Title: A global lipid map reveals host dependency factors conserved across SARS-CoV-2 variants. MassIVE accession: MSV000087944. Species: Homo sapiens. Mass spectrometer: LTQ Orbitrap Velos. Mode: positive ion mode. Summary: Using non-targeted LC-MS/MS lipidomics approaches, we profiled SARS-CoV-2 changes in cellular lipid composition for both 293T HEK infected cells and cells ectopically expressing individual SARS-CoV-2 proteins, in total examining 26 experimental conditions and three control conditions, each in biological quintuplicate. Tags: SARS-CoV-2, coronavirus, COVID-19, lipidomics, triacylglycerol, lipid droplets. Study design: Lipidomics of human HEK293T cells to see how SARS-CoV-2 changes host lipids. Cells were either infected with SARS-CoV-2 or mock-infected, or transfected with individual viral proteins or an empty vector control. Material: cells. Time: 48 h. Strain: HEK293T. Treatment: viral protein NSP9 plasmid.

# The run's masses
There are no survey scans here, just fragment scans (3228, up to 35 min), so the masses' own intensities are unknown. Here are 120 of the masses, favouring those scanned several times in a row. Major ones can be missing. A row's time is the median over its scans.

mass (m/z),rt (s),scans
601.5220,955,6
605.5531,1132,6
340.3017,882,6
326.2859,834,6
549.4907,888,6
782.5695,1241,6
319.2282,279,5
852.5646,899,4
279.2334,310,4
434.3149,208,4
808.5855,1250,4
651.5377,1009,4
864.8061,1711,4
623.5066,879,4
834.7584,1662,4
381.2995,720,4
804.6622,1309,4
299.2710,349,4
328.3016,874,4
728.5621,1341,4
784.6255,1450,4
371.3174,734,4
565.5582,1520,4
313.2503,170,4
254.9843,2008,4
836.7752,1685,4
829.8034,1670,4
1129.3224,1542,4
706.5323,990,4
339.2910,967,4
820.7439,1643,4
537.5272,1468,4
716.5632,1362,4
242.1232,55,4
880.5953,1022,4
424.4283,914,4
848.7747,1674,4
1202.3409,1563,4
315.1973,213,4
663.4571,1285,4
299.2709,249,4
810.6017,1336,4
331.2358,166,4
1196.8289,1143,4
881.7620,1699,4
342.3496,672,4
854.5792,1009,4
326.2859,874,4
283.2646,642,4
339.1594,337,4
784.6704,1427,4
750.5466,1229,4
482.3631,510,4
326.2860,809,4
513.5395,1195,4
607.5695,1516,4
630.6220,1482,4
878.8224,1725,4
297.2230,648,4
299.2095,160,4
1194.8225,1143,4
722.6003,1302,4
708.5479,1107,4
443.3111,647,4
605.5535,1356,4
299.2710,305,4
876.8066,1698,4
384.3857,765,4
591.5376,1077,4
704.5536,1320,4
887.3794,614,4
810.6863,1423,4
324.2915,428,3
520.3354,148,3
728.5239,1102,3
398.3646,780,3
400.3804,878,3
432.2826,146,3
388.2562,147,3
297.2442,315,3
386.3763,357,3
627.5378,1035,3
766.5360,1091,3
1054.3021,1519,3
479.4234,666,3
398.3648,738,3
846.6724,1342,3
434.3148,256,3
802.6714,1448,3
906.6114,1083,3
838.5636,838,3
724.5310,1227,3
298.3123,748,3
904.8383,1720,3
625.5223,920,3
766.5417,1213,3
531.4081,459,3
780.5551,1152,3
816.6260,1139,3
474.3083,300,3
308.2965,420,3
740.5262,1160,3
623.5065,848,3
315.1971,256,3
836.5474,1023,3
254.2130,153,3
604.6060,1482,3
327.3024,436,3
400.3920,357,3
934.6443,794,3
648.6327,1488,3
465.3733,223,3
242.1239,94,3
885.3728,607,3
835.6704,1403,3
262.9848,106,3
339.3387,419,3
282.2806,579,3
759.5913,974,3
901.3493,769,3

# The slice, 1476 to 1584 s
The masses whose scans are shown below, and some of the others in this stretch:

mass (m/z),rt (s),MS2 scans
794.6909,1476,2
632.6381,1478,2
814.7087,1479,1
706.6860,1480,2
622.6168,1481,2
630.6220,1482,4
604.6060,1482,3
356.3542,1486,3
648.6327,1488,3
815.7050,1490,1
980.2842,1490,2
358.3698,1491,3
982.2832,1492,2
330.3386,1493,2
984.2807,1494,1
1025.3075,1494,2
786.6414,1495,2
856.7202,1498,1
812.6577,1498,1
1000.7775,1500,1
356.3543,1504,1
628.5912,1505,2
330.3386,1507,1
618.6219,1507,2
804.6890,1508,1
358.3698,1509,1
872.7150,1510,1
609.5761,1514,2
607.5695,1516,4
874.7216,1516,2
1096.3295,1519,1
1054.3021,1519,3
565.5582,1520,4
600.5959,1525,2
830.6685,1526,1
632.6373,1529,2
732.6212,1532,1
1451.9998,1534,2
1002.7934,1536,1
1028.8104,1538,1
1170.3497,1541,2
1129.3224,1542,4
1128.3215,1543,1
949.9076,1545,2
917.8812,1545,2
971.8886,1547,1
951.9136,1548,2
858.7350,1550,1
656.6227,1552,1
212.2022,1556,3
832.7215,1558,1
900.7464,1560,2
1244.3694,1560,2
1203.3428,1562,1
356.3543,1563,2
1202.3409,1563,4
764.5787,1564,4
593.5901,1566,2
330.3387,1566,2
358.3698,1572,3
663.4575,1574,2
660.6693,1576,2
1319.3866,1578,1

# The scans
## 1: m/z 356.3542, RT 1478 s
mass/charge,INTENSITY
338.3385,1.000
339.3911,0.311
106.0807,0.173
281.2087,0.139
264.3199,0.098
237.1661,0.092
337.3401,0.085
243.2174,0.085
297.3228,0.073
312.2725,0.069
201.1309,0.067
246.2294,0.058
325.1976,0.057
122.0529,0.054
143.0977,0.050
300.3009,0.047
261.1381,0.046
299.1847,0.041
Tentative composition C22H46NO2+.

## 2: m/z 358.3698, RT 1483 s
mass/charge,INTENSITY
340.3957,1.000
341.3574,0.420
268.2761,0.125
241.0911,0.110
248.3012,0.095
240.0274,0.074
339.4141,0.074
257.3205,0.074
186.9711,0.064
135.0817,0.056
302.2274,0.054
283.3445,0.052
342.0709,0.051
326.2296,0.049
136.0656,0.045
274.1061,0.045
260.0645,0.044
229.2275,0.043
Tentative composition C22H48NO2+.

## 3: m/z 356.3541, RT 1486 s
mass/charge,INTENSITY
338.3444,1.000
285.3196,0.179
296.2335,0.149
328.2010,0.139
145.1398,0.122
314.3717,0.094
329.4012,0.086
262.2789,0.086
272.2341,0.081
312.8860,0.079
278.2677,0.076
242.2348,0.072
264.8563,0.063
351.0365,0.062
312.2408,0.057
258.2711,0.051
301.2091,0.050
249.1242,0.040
C22H46NO2+; most likely C22H45NO2 as [M+H]+. No structure assigned. Estimated probability 0.82.
Peak assignments: m/z 338.3444 C22H44NO+

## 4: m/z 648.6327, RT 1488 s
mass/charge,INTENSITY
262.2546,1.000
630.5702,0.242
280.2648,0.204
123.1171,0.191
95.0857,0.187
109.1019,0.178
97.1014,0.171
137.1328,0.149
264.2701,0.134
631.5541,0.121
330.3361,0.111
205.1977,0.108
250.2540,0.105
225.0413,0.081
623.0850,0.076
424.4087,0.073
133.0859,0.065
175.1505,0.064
C42H82NO3+; most likely C42H81NO3 as [M+H]+. No structure assigned. Estimated probability 0.85.
Peak assignments: m/z 280.2648 C18H34NO+; m/z 264.2701 C18H34N+; m/z 262.2546 C18H32N+; m/z 250.2540 C17H32N+; m/z 137.1328 C10H17+; m/z 123.1171 C9H15+; m/z 109.1019 C8H13+; m/z 97.1014 C7H13+; m/z 95.0857 C7H11+

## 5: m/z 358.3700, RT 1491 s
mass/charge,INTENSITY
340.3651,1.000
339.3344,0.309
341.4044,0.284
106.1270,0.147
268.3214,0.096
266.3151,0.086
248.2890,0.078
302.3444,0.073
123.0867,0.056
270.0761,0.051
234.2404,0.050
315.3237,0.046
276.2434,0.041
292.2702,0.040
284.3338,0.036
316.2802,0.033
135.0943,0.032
Tentative composition C22H48NO2+. Some main peaks are unassigned, so the spectrum may be mixed.

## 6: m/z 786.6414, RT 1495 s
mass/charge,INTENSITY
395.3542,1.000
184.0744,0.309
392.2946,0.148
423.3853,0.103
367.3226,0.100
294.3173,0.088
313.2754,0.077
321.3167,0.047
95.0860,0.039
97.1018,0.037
A weak lead: PE O-40:2, C45H88NO7P, [M+H]+. Estimated probability 0.55.
Peak assignments: m/z 423.3853 C27H51O3+; m/z 395.3542 C25H47O3+; m/z 392.2946 C20H43NO4P+; m/z 367.3226 C23H43O3+; m/z 321.3167 C22H41O+; m/z 313.2754 C19H37O3+; m/z 294.3173 C20H40N+; m/z 184.0744 C5H15NO4P+

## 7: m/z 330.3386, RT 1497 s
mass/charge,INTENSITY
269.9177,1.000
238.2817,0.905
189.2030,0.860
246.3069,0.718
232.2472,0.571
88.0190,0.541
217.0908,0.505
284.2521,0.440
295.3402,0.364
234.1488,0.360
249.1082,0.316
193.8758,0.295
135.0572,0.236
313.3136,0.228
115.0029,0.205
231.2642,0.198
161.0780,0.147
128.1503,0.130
Tentative composition C20H44NO2+. Some main peaks are unassigned, so the spectrum may be mixed.

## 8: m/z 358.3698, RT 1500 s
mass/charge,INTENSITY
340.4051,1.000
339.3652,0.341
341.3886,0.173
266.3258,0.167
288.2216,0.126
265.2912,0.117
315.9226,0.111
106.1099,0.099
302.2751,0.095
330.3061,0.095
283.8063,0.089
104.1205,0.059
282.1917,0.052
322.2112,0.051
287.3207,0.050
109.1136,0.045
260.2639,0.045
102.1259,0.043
Tentative composition C22H48NO2+.

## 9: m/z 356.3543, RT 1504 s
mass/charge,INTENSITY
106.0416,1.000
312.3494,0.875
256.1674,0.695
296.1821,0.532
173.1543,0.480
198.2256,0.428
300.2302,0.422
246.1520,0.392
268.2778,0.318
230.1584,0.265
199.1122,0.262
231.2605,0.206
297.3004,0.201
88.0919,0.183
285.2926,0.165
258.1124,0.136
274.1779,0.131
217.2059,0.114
Ion formula C22H46NO2+; adduct and structure open. Some main peaks are unassigned, so the spectrum may be mixed.

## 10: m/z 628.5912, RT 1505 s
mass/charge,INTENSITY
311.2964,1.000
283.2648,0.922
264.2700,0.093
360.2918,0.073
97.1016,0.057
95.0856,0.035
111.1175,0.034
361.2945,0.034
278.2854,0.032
C38H78NO5+; most likely C38H74O5 as [M+NH4]+. No structure assigned. Estimated probability 0.78.
Candidates for C38H74O5 [M+NH4]+, with the chance of each: (18-ethoxy-18-oxooctadecan-7-yl) 12-hydroxyoctadecanoate, CCCCCCC(O)CCCCCCCCCCC(=O)OC(CCCCCC)CCCCCCCCCCC(=O)OCC, p=13%; 2-(2-hexadecanoyloxyethoxy)ethyl octadecanoate, CCCCCCCCCCCCCCCCCC(=O)OCCOCCOC(=O)CCCCCCCCCCCCCCC, p=12%; diheptadecan-8-yl 2-hydroxybutanedioate, CCCCCCCCCC(CCCCCCC)OC(=O)CC(O)C(=O)OC(CCCCCCC)CCCCCCCCC, p=5%; 2-octadecanoyloxyethyl 2-hydroxyoctadecanoate, CCCCCCCCCCCCCCCCCC(=O)OCCOC(=O)C(O)CCCCCCCCCCCCCCCC, p=3%; none of these, p=67%
Peak assignments: m/z 311.2964 C20H39O2+; m/z 283.2648 C18H35O2+; m/z 264.2700 C18H34N+; m/z 97.1016 C7H13+

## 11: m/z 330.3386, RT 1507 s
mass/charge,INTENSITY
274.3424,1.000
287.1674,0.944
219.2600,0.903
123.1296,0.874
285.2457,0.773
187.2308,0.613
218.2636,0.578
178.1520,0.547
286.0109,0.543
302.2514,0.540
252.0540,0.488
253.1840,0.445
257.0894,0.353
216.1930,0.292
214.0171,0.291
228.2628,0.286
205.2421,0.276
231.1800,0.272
Tentative composition C20H44NO2+. Some main peaks are unassigned, so the spectrum may be mixed.

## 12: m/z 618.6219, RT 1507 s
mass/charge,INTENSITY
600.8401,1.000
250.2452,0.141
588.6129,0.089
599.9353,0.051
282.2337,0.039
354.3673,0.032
Tentative composition C41H80NO2+. This scan alone may not settle the call. Some main peaks are unassigned, so the spectrum may be mixed.

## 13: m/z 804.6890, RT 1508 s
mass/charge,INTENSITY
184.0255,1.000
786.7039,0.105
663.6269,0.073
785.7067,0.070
Tentative composition C46H95NO7P+. Another ion of the same compound would help confirm this.

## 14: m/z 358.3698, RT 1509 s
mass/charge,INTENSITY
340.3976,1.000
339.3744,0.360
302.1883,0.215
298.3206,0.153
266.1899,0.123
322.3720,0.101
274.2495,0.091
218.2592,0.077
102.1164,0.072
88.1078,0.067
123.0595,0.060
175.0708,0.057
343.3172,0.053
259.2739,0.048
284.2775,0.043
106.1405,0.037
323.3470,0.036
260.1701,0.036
Tentative composition C22H48NO2+.

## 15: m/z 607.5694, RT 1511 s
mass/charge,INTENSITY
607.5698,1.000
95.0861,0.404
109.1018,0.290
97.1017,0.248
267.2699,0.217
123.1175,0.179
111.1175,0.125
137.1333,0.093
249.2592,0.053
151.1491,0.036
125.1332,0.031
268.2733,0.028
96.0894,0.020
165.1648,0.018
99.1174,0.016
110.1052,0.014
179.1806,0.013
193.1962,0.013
Ion formula C39H75O4+; adduct and structure open. Estimated probability 1.00. Class: Glycerolipids.
Peak assignments: m/z 607.5698 precursor; m/z 267.2699 C18H35O+; m/z 249.2592 C18H33+; m/z 165.1648 C12H21+; m/z 151.1491 C11H19+; m/z 137.1333 C10H17+; m/z 125.1332 C9H17+; m/z 123.1175 C9H15+; m/z 111.1175 C8H15+; m/z 109.1018 C8H13+; m/z 97.1017 C7H13+; m/z 95.0861 C7H11+

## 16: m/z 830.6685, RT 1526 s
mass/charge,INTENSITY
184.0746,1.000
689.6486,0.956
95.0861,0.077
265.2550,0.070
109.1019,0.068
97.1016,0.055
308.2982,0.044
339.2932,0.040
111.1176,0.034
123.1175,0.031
Ion formula C47H93NO8P+; adduct and structure open. Estimated probability 0.97. Class: Glycerophospholipids.
Peak assignments: m/z 689.6486 C45H85O4+; m/z 265.2550 C18H33O+; m/z 184.0746 C5H15NO4P+; m/z 109.1019 C8H13+; m/z 97.1016 C7H13+; m/z 95.0861 C7H11+

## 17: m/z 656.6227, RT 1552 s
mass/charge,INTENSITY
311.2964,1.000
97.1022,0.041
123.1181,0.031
Tentatively Diethylene glycol distearate, CCCCCCCCCCCCCCCCCC(=O)OCCOCCOC(=O)CCCCCCCCCCCCCCCCC or a related isomer (C40H78O5, [M+NH4]+). Estimated probability 0.56.
Peak assignments: m/z 311.2964 C20H39O2+; m/z 97.1022 C7H13+

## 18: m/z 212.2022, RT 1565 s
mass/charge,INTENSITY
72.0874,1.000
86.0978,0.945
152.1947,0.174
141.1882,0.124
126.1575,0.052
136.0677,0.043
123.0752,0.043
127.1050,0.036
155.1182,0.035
Tentative composition C13H26NO+. This scan alone may not settle the call. Some main peaks are unassigned, so the spectrum may be mixed.

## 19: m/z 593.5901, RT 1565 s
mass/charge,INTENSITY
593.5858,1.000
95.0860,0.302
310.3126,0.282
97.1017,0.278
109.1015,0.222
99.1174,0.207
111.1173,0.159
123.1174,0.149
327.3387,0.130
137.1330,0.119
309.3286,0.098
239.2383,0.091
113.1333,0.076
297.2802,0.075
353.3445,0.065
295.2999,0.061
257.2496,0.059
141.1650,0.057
Low-mass fragments fit 141.1650 C10H21+, 137.1330 C10H17+, 123.1174 C9H15+, 113.1333 C8H17+, 111.1173 C8H15+, 109.1015 C8H13+, 99.1174 C7H15+, 97.1017 C7H13+, 95.0860 C7H11+.

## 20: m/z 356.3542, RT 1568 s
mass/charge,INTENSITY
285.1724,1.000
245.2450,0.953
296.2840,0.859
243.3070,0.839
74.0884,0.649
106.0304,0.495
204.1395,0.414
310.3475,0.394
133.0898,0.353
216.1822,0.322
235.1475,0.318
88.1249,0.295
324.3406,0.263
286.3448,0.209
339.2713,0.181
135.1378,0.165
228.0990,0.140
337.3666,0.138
Tentative composition C22H46NO2+. Some main peaks are unassigned, so the spectrum may be mixed.

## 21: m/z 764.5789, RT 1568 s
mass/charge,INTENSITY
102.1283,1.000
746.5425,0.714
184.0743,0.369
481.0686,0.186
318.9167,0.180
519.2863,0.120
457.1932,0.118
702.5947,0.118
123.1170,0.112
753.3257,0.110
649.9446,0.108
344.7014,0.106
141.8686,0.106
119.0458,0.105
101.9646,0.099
Low-mass fragments fit 123.1170 C9H15+, 102.1283 C6H16N+.

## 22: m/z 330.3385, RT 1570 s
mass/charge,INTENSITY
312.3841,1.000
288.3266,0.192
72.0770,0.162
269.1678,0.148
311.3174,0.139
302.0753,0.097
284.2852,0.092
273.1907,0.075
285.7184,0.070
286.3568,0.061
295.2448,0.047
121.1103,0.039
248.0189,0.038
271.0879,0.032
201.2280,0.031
Tentative composition C20H44NO2+. Some main peaks are unassigned, so the spectrum may be mixed.

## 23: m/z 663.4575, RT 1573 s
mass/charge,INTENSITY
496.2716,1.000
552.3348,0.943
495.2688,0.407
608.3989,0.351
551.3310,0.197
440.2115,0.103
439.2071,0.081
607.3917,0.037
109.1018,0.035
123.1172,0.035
[M+H]+ of C42H63O4P, probably Tris(2,4-di-tert-butylphenyl)phosphate, CC(C)(C)c1ccc(OP(=O)(Oc2ccc(C(C)(C)C)cc2C(C)(C)C)Oc2ccc(C(C)(C)C)cc2C(C)(C)C)c(C(C)(C)C)c1.

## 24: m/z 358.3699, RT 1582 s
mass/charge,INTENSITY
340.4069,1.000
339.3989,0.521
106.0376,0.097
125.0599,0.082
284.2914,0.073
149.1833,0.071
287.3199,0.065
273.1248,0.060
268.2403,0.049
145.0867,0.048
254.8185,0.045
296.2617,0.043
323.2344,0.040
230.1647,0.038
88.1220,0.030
Tentative composition C22H48NO2+. Some main peaks are unassigned, so the spectrum may be mixed.

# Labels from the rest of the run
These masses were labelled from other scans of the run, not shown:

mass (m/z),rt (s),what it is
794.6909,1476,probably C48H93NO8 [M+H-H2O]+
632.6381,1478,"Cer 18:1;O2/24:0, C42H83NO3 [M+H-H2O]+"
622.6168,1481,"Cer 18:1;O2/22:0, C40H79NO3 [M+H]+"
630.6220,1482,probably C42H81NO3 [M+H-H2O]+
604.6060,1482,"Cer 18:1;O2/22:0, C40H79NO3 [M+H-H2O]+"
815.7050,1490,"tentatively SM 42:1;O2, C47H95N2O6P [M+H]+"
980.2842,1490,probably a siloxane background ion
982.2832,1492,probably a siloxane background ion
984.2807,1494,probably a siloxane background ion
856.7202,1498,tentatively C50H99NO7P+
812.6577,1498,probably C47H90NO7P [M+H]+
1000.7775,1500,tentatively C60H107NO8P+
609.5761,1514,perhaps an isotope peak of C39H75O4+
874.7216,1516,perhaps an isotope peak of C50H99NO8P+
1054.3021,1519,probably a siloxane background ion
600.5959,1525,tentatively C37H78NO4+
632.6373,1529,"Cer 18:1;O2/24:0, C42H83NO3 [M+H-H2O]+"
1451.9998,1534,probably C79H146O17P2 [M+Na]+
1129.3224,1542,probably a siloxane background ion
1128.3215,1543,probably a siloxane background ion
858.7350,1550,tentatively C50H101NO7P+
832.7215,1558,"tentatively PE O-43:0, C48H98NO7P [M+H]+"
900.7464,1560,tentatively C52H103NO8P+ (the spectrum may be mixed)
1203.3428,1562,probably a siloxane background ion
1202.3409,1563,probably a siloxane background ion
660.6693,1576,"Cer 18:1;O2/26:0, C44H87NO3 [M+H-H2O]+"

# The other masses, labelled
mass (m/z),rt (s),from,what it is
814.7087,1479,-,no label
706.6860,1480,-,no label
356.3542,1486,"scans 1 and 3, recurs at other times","probably C22H45NO2 [M+H]+ (perhaps background, or a peak's tail)"
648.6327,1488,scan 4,probably C42H81NO3 [M+H]+
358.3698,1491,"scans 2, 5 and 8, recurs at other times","tentatively C22H48NO2+ (perhaps background, or a peak's tail)"
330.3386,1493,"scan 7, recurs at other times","tentatively C20H44NO2+ (the spectrum may be mixed) (perhaps background, or a peak's tail)"
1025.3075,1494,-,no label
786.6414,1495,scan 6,"tentatively PE O-40:2, C45H88NO7P [M+H]+"
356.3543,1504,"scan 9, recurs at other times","probably C22H46NO2+ (the spectrum may be mixed) (perhaps background, or a peak's tail)"
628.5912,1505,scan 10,probably C38H74O5 [M+NH4]+
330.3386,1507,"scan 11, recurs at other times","tentatively C20H44NO2+ (the spectrum may be mixed) (perhaps background, or a peak's tail)"
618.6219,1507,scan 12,tentatively C41H80NO2+ (the spectrum may be mixed)
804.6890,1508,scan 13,tentatively C46H95NO7P+
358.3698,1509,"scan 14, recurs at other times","tentatively C22H48NO2+ (perhaps background, or a peak's tail)"
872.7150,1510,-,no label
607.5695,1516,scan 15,C39H75O4+
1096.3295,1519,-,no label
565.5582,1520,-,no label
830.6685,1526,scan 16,C47H93NO8P+
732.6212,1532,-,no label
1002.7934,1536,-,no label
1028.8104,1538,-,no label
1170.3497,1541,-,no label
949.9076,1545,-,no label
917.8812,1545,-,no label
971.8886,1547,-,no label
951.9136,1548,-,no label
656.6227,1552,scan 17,"tentatively Diethylene glycol distearate or an isomer, C40H78O5 [M+NH4]+"
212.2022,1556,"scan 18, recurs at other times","tentatively C13H26NO+ (the spectrum may be mixed) (perhaps background, or a peak's tail)"
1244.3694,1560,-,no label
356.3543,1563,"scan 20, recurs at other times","tentatively C22H46NO2+ (the spectrum may be mixed) (perhaps background, or a peak's tail)"
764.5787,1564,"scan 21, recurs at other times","no label (perhaps background, or a peak's tail)"
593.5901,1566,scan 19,no label
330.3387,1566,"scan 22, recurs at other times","tentatively C20H44NO2+ (the spectrum may be mixed) (perhaps background, or a peak's tail)"
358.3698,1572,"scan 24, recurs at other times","tentatively C22H48NO2+ (the spectrum may be mixed) (perhaps background, or a peak's tail)"
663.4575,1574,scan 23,"likely Tris(2,4-di-tert-butylphenyl)phosphate, C42H63O4P [M+H]+, usually a lab contaminant"
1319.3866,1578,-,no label